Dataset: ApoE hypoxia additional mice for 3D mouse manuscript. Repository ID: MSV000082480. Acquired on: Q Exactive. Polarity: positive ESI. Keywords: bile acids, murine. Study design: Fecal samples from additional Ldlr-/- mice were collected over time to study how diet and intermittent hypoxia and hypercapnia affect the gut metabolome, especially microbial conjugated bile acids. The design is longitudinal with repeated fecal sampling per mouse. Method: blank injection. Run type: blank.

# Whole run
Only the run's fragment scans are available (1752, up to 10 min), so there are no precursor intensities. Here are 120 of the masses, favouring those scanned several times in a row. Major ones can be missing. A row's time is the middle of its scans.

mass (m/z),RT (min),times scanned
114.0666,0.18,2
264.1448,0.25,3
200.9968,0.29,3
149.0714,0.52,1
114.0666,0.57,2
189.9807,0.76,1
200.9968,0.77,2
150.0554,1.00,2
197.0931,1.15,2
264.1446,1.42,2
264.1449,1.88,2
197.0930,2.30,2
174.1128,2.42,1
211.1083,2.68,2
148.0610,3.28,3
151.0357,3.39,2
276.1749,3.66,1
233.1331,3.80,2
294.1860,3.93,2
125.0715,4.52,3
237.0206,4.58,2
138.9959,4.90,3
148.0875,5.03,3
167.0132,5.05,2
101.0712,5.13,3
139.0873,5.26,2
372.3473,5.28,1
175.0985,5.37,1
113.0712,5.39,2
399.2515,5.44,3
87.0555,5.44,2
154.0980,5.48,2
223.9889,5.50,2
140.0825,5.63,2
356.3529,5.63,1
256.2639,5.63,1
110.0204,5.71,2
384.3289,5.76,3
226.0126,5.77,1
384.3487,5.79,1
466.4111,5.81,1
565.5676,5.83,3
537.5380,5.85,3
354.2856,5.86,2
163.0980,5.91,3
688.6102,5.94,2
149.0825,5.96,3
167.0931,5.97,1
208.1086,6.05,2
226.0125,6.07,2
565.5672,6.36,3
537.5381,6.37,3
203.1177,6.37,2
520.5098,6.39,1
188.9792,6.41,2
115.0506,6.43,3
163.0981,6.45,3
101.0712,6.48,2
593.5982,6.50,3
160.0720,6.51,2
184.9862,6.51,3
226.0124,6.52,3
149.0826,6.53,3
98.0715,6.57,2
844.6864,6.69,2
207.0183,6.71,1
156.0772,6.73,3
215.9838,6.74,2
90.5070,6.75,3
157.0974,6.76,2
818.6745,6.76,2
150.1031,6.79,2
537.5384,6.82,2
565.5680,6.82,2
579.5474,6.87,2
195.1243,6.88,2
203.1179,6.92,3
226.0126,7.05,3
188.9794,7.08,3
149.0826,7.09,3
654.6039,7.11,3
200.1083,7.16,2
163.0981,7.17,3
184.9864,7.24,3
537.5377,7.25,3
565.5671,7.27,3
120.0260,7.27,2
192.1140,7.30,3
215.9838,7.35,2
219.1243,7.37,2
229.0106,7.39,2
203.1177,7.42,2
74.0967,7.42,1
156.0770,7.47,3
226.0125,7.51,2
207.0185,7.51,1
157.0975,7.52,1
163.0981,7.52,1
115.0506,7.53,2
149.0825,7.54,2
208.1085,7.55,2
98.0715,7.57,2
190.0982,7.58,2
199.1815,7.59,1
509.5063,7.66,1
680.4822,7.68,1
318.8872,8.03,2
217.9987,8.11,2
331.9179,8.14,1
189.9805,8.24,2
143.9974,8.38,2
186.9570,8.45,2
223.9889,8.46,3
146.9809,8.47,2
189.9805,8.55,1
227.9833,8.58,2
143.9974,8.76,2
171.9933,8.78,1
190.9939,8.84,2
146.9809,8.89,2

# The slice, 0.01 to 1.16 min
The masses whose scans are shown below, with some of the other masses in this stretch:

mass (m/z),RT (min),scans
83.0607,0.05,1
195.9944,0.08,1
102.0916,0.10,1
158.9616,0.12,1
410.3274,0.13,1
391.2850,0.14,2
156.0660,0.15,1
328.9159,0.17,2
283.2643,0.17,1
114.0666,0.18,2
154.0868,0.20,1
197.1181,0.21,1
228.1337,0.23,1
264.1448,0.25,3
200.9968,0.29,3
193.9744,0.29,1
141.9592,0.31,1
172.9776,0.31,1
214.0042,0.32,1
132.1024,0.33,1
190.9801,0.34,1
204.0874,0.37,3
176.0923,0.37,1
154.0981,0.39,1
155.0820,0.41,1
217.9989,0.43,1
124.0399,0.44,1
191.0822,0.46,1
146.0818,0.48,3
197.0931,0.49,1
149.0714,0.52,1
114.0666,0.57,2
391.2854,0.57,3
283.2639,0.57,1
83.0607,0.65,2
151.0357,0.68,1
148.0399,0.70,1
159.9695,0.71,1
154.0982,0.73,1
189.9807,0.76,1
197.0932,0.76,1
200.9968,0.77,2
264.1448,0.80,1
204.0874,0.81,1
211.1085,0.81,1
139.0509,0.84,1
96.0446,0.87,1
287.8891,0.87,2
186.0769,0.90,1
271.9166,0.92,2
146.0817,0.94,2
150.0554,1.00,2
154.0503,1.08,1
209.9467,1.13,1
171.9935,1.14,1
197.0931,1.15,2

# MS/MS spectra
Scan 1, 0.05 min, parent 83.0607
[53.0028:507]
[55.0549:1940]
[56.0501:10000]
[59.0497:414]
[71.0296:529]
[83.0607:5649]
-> Ion C4H7N2+, likely [M+H]+ of C4H6N2; structure open.
Structure candidates for C4H6N2 [M+H]+, most likely first:
  Fomepizole, Cc1cn[nH]c1 (0.31)
  4-methylimidazole, Cc1cnc[nH]1 (0.06)
  none of these (0.63)
Annotated peaks:
  56.0501: C3H6N+ (HCN lost)
  83.0607: C4H7N2+ (precursor)

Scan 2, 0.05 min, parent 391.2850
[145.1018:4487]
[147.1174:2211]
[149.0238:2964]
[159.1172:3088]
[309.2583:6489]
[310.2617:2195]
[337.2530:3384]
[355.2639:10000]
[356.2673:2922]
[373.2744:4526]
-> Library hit: 12-Ketolithocholic acid; C24H38O4; [M+H]+; CC(CCC(=O)O)C1CCC2C3CCC4CC(O)CCC4(C)C3CC(=O)C12C. (Lipids and lipid-like molecules > Steroids and steroid derivatives).
Annotated peaks:
  145.1018: C11H13+
  147.1174: C11H15+
  159.1172: C12H15+
  309.2583: C23H33+
  337.2530: C24H33O+ (3 H2O lost)
  355.2639: C24H35O2+ (2 H2O lost)
  373.2744: C24H37O3+ (H2O lost)

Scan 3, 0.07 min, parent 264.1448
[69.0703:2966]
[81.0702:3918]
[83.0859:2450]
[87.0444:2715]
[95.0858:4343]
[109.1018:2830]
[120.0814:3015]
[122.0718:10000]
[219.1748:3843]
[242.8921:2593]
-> Tentative composition C11H22NO6+. The call may need more than this one scan.
Annotated peaks:
  69.0703: C5H9+
  81.0702: C6H9+
  83.0859: C6H11+
  87.0444: C4H7O2+
  95.0858: C7H11+
  109.1018: C8H13+
  120.0814: C8H10N+

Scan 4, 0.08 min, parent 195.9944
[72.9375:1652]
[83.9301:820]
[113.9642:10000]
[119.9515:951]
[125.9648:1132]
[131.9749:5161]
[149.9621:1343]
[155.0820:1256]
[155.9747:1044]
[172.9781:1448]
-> Reads as inorganic or metal-containing ion.

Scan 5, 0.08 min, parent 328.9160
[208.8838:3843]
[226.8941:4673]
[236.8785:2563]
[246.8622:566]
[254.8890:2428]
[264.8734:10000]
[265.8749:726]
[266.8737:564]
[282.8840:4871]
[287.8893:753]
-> Reads as inorganic or metal-containing ion.

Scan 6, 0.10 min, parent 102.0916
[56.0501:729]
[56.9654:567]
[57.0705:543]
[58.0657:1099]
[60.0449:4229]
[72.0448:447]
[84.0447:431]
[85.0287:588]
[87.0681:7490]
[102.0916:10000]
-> Composition C5H12NO+; not identified further.
Annotated peaks:
  56.0501: C3H6N+ (C2H6O lost)
  57.0705: C4H9+ (CH3NO lost)
  58.0657: C3H8N+ (C2H4O lost)
  60.0449: C2H6NO+ (C3H6 lost)
  72.0448: C3H6NO+ (C2H6 lost)
  102.0916: C5H12NO+ (precursor)

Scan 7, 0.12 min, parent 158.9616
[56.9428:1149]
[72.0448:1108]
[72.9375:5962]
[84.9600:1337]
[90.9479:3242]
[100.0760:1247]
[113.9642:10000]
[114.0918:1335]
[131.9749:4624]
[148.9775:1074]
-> Reads as salt cluster ion.

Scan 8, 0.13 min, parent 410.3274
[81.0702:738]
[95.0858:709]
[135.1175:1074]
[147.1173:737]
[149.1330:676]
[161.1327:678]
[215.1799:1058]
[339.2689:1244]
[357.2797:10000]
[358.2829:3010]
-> [M+NH4]+ of Deoxycholic acid (C24H40O4); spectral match. CC(CCC(=O)O)C1CCC2C3CCC4CC(O)CCC4(C)C3CC(O)C12C Ambiguous: ChenoDeoxyCholic acid (CC(CCC(=O)O)C1CCC2C3C(O)CC4CC(O)CCC4(C)C3CCC12C) fits too. Compound class: Lipids and lipid-like molecules / Steroids and steroid derivatives.
Annotated peaks:
  81.0702: C6H9+
  95.0858: C7H11+
  135.1175: C10H15+
  147.1173: C11H15+
  149.1330: C11H17+
  161.1327: C12H17+
  215.1799: C16H23+
  339.2689: C24H35O+
  357.2797: C24H37O2+ (2 H2O + NH3 lost)

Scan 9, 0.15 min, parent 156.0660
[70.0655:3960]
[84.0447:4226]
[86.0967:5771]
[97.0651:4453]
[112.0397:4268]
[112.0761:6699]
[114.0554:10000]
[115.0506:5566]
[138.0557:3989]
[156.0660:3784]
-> Composition C7H10NO3+; not identified further.
Structure candidates for C7H9NO3 [M+H]+, most likely first:
  allomethadione, C=CCN1C(=O)OC(C)C1=O (0.34)
  none of these (0.66)
Annotated peaks:
  70.0655: C4H8N+ (C3H2O3 lost)
  84.0447: C4H6NO+ (C3H4O2 lost)
  97.0651: C6H9O+ (CHNO2 lost)
  112.0397: C5H6NO2+ (C2H4O lost)
  112.0761: C6H10NO+ (CO2 lost)
  114.0554: C5H8NO2+ (C2H2O lost)
  138.0557: C7H8NO2+ (H2O lost)
  156.0660: C7H10NO3+ (precursor)

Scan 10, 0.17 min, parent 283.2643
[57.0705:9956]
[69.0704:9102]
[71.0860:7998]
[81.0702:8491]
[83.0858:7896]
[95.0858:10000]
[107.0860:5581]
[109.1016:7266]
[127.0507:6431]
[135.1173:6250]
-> By mass alone: 109.1016 C8H13+, 95.0858 C7H11+, 83.0858 C6H11+, 81.0702 C6H9+, 71.0860 C5H11+, 69.0704 C5H9+, 57.0705 C4H9+.

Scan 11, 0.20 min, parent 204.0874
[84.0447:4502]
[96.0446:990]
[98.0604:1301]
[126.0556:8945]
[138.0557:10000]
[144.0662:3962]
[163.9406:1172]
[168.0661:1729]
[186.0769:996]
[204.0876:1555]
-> Composition C8H14NO5+; not identified further. Likely class: Organooxygen compounds.
Annotated peaks:
  84.0447: C4H6NO+
  96.0446: C5H6NO+
  98.0604: C5H8NO+
  126.0556: C6H8NO2+ (C2H6O3 lost)
  138.0557: C7H8NO2+
  144.0662: C6H10NO3+ (C2H4O2 lost)
  168.0661: C8H10NO3+ (2 H2O lost)
  186.0769: C8H12NO4+ (H2O lost)
  204.0876: C8H14NO5+ (precursor)

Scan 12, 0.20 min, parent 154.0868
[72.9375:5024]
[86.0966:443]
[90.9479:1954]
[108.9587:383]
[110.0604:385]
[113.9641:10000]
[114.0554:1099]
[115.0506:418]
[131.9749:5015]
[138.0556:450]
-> Tentative composition C8H12NO2+. Another ion of the same compound would help confirm this. Much of the strong signal is not assigned to this ion.

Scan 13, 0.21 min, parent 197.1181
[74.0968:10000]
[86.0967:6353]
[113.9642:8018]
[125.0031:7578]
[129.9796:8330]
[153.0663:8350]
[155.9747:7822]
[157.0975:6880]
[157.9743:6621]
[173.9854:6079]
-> By mass alone: 157.0975 C7H13N2O2+, 153.0663 C7H9N2O2+, 86.0967 C5H12N+, 74.0968 C4H12N+.

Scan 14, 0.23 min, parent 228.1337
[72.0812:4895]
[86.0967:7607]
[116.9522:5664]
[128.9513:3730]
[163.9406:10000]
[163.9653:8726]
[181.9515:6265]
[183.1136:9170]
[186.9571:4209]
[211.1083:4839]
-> Tentative composition C10H18N3O3+. The call may need more than this one scan. Much of the strong signal is not assigned to this ion.

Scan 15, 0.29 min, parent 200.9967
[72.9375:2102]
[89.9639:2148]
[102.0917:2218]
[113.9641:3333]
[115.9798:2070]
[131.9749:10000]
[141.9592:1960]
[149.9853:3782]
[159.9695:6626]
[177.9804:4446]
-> Reads as inorganic or metal-containing ion.

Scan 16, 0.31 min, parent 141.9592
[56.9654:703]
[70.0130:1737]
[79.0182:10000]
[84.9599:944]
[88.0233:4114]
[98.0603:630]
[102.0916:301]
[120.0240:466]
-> Unassigned.

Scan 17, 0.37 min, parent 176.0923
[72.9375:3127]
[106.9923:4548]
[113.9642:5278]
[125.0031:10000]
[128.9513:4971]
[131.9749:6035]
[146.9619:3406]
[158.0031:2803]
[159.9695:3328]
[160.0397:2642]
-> Tentative composition C7H14NO4+. Much of the strong signal is not assigned to this ion.

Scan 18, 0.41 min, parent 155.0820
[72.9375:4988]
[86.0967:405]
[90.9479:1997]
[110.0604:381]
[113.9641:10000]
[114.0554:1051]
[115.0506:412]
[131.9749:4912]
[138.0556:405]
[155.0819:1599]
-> Composition C7H11N2O2+; not identified further. Much of the strong signal is not assigned to this ion.

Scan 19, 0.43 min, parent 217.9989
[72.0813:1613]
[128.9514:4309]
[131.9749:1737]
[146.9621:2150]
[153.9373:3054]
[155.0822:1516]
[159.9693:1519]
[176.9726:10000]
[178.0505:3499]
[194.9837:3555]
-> No annotation.

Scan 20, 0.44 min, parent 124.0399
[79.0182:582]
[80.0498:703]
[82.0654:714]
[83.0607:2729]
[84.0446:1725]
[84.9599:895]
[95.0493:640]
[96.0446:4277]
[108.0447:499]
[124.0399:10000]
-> Tentative composition C6H6NO2+. The call may need more than this one scan.
Structure candidates for C6H5NO2 [M+H]+, most likely first:
  nicotinic acid, O=C(O)c1cccnc1 (0.28)
  none of these (0.72)
Annotated peaks:
  79.0182: C5H3O+ (CH3NO lost)
  80.0498: C5H6N+ (CO2 lost)
  96.0446: C5H6NO+ (CO lost)
  124.0399: C6H6NO2+ (precursor)

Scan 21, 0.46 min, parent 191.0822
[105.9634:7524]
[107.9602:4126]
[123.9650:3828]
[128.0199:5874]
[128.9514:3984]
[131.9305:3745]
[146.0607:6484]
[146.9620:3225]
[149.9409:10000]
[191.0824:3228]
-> Tentative composition C10H11N2O2+. Much of the strong signal is not assigned to this ion.

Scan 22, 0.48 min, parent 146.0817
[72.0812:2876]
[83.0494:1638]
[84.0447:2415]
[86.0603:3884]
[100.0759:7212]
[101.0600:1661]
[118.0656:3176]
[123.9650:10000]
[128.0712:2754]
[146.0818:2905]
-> Ion C6H12NO3+, likely [M+H]+ of C6H11NO3; structure open.
Annotated peaks:
  72.0812: C4H10N+ (C2H2O3 lost)
  83.0494: C5H7O+ (CH5NO2 lost)
  84.0447: C4H6NO+ (C2H6O2 lost)
  86.0603: C4H8NO+ (C2H4O2 lost)
  100.0759: C5H10NO+ (CH2O2 lost)
  101.0600: C5H9O2+ (CH3NO lost)
  128.0712: C6H10NO2+ (H2O lost)
  146.0818: C6H12NO3+ (precursor)

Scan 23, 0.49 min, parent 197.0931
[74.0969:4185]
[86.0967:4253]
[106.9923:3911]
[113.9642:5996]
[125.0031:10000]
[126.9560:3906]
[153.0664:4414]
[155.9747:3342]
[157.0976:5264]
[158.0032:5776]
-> By mass alone: 157.0976 C7H13N2O2+, 153.0664 C7H9N2O2+, 86.0967 C5H12N+.

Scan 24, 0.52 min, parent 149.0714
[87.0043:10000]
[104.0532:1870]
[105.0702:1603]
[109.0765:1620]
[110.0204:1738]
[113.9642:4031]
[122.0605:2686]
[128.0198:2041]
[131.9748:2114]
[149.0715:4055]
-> Tentative composition C8H9N2O+. Much of the strong signal is not assigned to this ion.

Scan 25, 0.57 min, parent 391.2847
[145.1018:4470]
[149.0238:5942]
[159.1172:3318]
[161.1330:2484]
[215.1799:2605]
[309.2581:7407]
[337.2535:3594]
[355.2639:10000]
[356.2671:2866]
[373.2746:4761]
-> [M+H]+ of C24H38O4. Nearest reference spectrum 12-Ketolithocholic acid, C12CCC(C(C)CCC(=O)O)C1(C)C(=O)CC1C2CCC2CC(O)CCC21C; the fit is partial, so an isomer is as likely. (Lipids and lipid-like molecules > Steroids and steroid derivatives).
Annotated peaks:
  145.1018: C11H13+
  159.1172: C12H15+
  161.1330: C12H17+
  215.1799: C16H23+
  309.2581: C23H33+
  337.2535: C24H33O+ (3 H2O lost)
  355.2639: C24H35O2+ (2 H2O lost)
  373.2746: C24H37O3+ (H2O lost)

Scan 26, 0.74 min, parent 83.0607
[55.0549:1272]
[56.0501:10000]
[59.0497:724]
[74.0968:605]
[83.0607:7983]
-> Ion C4H7N2+, likely [M+H]+ of C4H6N2; structure open.
Structure candidates for C4H6N2 [M+H]+, most likely first:
  Fomepizole, Cc1cn[nH]c1 (0.31)
  4-methylimidazole, Cc1cnc[nH]1 (0.06)
  none of these (0.63)
Annotated peaks:
  56.0501: C3H6N+ (HCN lost)
  83.0607: C4H7N2+ (precursor)

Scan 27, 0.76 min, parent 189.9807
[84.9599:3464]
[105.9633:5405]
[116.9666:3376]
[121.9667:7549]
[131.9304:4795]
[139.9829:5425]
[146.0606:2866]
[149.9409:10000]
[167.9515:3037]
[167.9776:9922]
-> Reads as inorganic or metal-containing ion.

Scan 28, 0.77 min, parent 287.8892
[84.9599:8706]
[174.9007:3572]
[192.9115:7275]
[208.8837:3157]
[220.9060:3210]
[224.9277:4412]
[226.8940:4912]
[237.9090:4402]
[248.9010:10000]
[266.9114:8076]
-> Reads as inorganic or metal-containing ion.

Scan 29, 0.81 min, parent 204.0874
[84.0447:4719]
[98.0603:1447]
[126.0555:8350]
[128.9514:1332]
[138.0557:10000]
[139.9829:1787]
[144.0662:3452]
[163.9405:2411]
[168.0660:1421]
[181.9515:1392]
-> Composition C8H14NO5+; not identified further.
Annotated peaks:
  84.0447: C4H6NO+
  98.0603: C5H8NO+
  126.0555: C6H8NO2+ (C2H6O3 lost)
  138.0557: C7H8NO2+
  144.0662: C6H10NO3+ (C2H4O2 lost)
  168.0660: C8H10NO3+ (2 H2O lost)

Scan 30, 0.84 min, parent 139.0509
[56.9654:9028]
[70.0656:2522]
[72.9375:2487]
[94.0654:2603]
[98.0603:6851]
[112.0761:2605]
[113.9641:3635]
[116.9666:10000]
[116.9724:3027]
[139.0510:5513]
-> No annotation.

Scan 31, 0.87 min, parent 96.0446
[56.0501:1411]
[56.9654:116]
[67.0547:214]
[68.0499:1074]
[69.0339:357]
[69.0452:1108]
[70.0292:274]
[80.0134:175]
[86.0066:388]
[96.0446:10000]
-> Ion C5H6NO+, likely [M+H]+ of C5H5NO; structure open.
Structure candidates for C5H5NO [M+H]+, most likely first:
  4-Pyridinol, O=c1cc[nH]cc1 (0.35)
  3-hydroxypyridine, Oc1cccnc1 (0.06)
  pyran-4-imine, N=c1ccocc1 (0.04)
  none of these (0.55)
Annotated peaks:
  68.0499: C4H6N+ (CO lost)
  69.0339: C4H5O+ (HCN lost)
  70.0292: C3H4NO+ (C2H2 lost)
  80.0134: C4H2NO+ (CH4 lost)
  96.0446: C5H6NO+ (precursor)

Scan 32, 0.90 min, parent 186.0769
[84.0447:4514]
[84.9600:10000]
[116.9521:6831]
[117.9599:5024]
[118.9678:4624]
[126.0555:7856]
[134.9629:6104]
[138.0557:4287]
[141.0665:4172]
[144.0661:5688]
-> Tentative composition C8H12NO4+. Much of the strong signal is not assigned to this ion.

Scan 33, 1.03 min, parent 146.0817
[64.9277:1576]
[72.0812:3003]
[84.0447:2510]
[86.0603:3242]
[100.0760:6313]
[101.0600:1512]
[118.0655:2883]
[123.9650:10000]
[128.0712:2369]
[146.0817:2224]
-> Ion C6H12NO3+, likely [M+H]+ of C6H11NO3; structure open.
Annotated peaks:
  72.0812: C4H10N+ (C2H2O3 lost)
  84.0447: C4H6NO+ (C2H6O2 lost)
  86.0603: C4H8NO+ (C2H4O2 lost)
  100.0760: C5H10NO+ (CH2O2 lost)
  101.0600: C5H9O2+ (CH3NO lost)
  128.0712: C6H10NO2+ (H2O lost)
  146.0817: C6H12NO3+ (precursor)

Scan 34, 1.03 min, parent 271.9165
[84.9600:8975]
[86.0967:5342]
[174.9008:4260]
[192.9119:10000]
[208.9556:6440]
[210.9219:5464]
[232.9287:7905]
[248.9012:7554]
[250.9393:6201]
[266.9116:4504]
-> Reads as inorganic or metal-containing ion.

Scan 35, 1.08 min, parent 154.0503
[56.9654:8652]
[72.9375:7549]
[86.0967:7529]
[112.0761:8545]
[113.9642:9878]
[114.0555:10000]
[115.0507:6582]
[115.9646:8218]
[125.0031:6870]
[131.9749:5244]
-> Composition C7H8NO3+; not identified further. Much of the strong signal is not assigned to this ion.

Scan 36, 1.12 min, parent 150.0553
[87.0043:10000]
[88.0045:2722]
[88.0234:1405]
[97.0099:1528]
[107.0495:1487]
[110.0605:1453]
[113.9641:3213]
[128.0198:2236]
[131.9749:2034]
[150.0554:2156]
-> Tentative composition C8H8NO2+. The call may need more than this one scan. Much of the strong signal is not assigned to this ion.

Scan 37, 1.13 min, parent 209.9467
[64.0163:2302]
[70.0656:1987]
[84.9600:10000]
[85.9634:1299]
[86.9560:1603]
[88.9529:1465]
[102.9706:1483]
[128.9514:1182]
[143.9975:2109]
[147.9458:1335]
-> Reads as inorganic or metal-containing ion.

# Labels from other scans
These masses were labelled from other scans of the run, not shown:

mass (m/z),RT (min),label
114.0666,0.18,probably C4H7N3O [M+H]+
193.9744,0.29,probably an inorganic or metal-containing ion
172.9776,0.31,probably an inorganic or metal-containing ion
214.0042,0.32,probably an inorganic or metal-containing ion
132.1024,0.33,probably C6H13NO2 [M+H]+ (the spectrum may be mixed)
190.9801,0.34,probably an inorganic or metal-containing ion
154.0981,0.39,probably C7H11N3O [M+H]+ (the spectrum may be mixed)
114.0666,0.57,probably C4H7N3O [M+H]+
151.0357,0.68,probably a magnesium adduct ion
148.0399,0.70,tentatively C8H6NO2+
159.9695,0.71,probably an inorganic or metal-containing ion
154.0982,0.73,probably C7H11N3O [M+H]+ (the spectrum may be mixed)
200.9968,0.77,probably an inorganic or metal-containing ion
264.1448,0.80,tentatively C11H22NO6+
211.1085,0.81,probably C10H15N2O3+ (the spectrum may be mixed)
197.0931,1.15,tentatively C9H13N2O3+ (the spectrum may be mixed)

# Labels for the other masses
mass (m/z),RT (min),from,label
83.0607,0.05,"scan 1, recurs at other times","probably C4H6N2 [M+H]+ (perhaps background, or a peak's tail)"
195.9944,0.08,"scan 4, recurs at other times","probably an inorganic or metal-containing ion (perhaps background, or a peak's tail)"
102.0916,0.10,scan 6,C5H12NO+
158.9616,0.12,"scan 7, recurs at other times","probably a salt cluster ion (perhaps background, or a peak's tail)"
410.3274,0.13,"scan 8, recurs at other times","putatively Deoxycholic acid or an isomer, C24H40O4 [M+NH4]+ (perhaps background, or a peak's tail)"
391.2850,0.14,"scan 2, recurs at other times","putatively 12-Ketolithocholic acid, C24H38O4 [M+H]+ (perhaps background, or a peak's tail)"
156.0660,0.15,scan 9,C7H10NO3+
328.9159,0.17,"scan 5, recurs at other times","probably an inorganic or metal-containing ion (perhaps background, or a peak's tail)"
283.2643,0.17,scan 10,unknown
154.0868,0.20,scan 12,tentatively C8H12NO2+ (the spectrum may be mixed)
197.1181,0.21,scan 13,unknown
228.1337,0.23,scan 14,tentatively C10H18N3O3+ (the spectrum may be mixed)
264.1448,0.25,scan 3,tentatively C11H22NO6+
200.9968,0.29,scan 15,probably an inorganic or metal-containing ion
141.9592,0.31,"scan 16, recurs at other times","unknown (perhaps background, or a peak's tail)"
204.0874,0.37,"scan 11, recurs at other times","C8H14NO5+ (perhaps background, or a peak's tail)"
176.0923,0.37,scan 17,tentatively C7H14NO4+ (the spectrum may be mixed)
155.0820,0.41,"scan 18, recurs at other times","probably C7H11N2O2+ (the spectrum may be mixed) (perhaps background, or a peak's tail)"
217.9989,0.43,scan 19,unknown
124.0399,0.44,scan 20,tentatively C6H6NO2+
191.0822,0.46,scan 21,tentatively C10H11N2O2+ (the spectrum may be mixed)
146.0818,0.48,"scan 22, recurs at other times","probably C6H11NO3 [M+H]+ (perhaps background, or a peak's tail)"
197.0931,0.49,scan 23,unknown
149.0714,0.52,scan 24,tentatively C8H9N2O+ (the spectrum may be mixed)
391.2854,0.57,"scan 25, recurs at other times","tentatively 12-Ketolithocholic acid or an isomer, C24H38O4 [M+H]+ (perhaps background, or a peak's tail)"
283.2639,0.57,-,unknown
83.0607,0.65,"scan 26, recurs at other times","probably C4H6N2 [M+H]+ (perhaps background, or a peak's tail)"
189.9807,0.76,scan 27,probably an inorganic or metal-containing ion
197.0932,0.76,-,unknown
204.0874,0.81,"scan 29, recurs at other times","C8H14NO5+ (perhaps background, or a peak's tail)"
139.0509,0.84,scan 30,unknown
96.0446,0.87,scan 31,probably C5H5NO [M+H]+
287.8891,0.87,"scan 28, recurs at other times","probably an inorganic or metal-containing ion (perhaps background, or a peak's tail)"
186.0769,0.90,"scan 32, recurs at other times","tentatively C8H12NO4+ (the spectrum may be mixed) (perhaps background, or a peak's tail)"
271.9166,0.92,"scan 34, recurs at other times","probably an inorganic or metal-containing ion (perhaps background, or a peak's tail)"
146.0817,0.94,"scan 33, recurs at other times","probably C6H11NO3 [M+H]+ (perhaps background, or a peak's tail)"
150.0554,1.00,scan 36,tentatively C8H8NO2+ (the spectrum may be mixed)
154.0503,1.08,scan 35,probably C7H8NO3+ (the spectrum may be mixed)
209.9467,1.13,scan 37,probably an inorganic or metal-containing ion
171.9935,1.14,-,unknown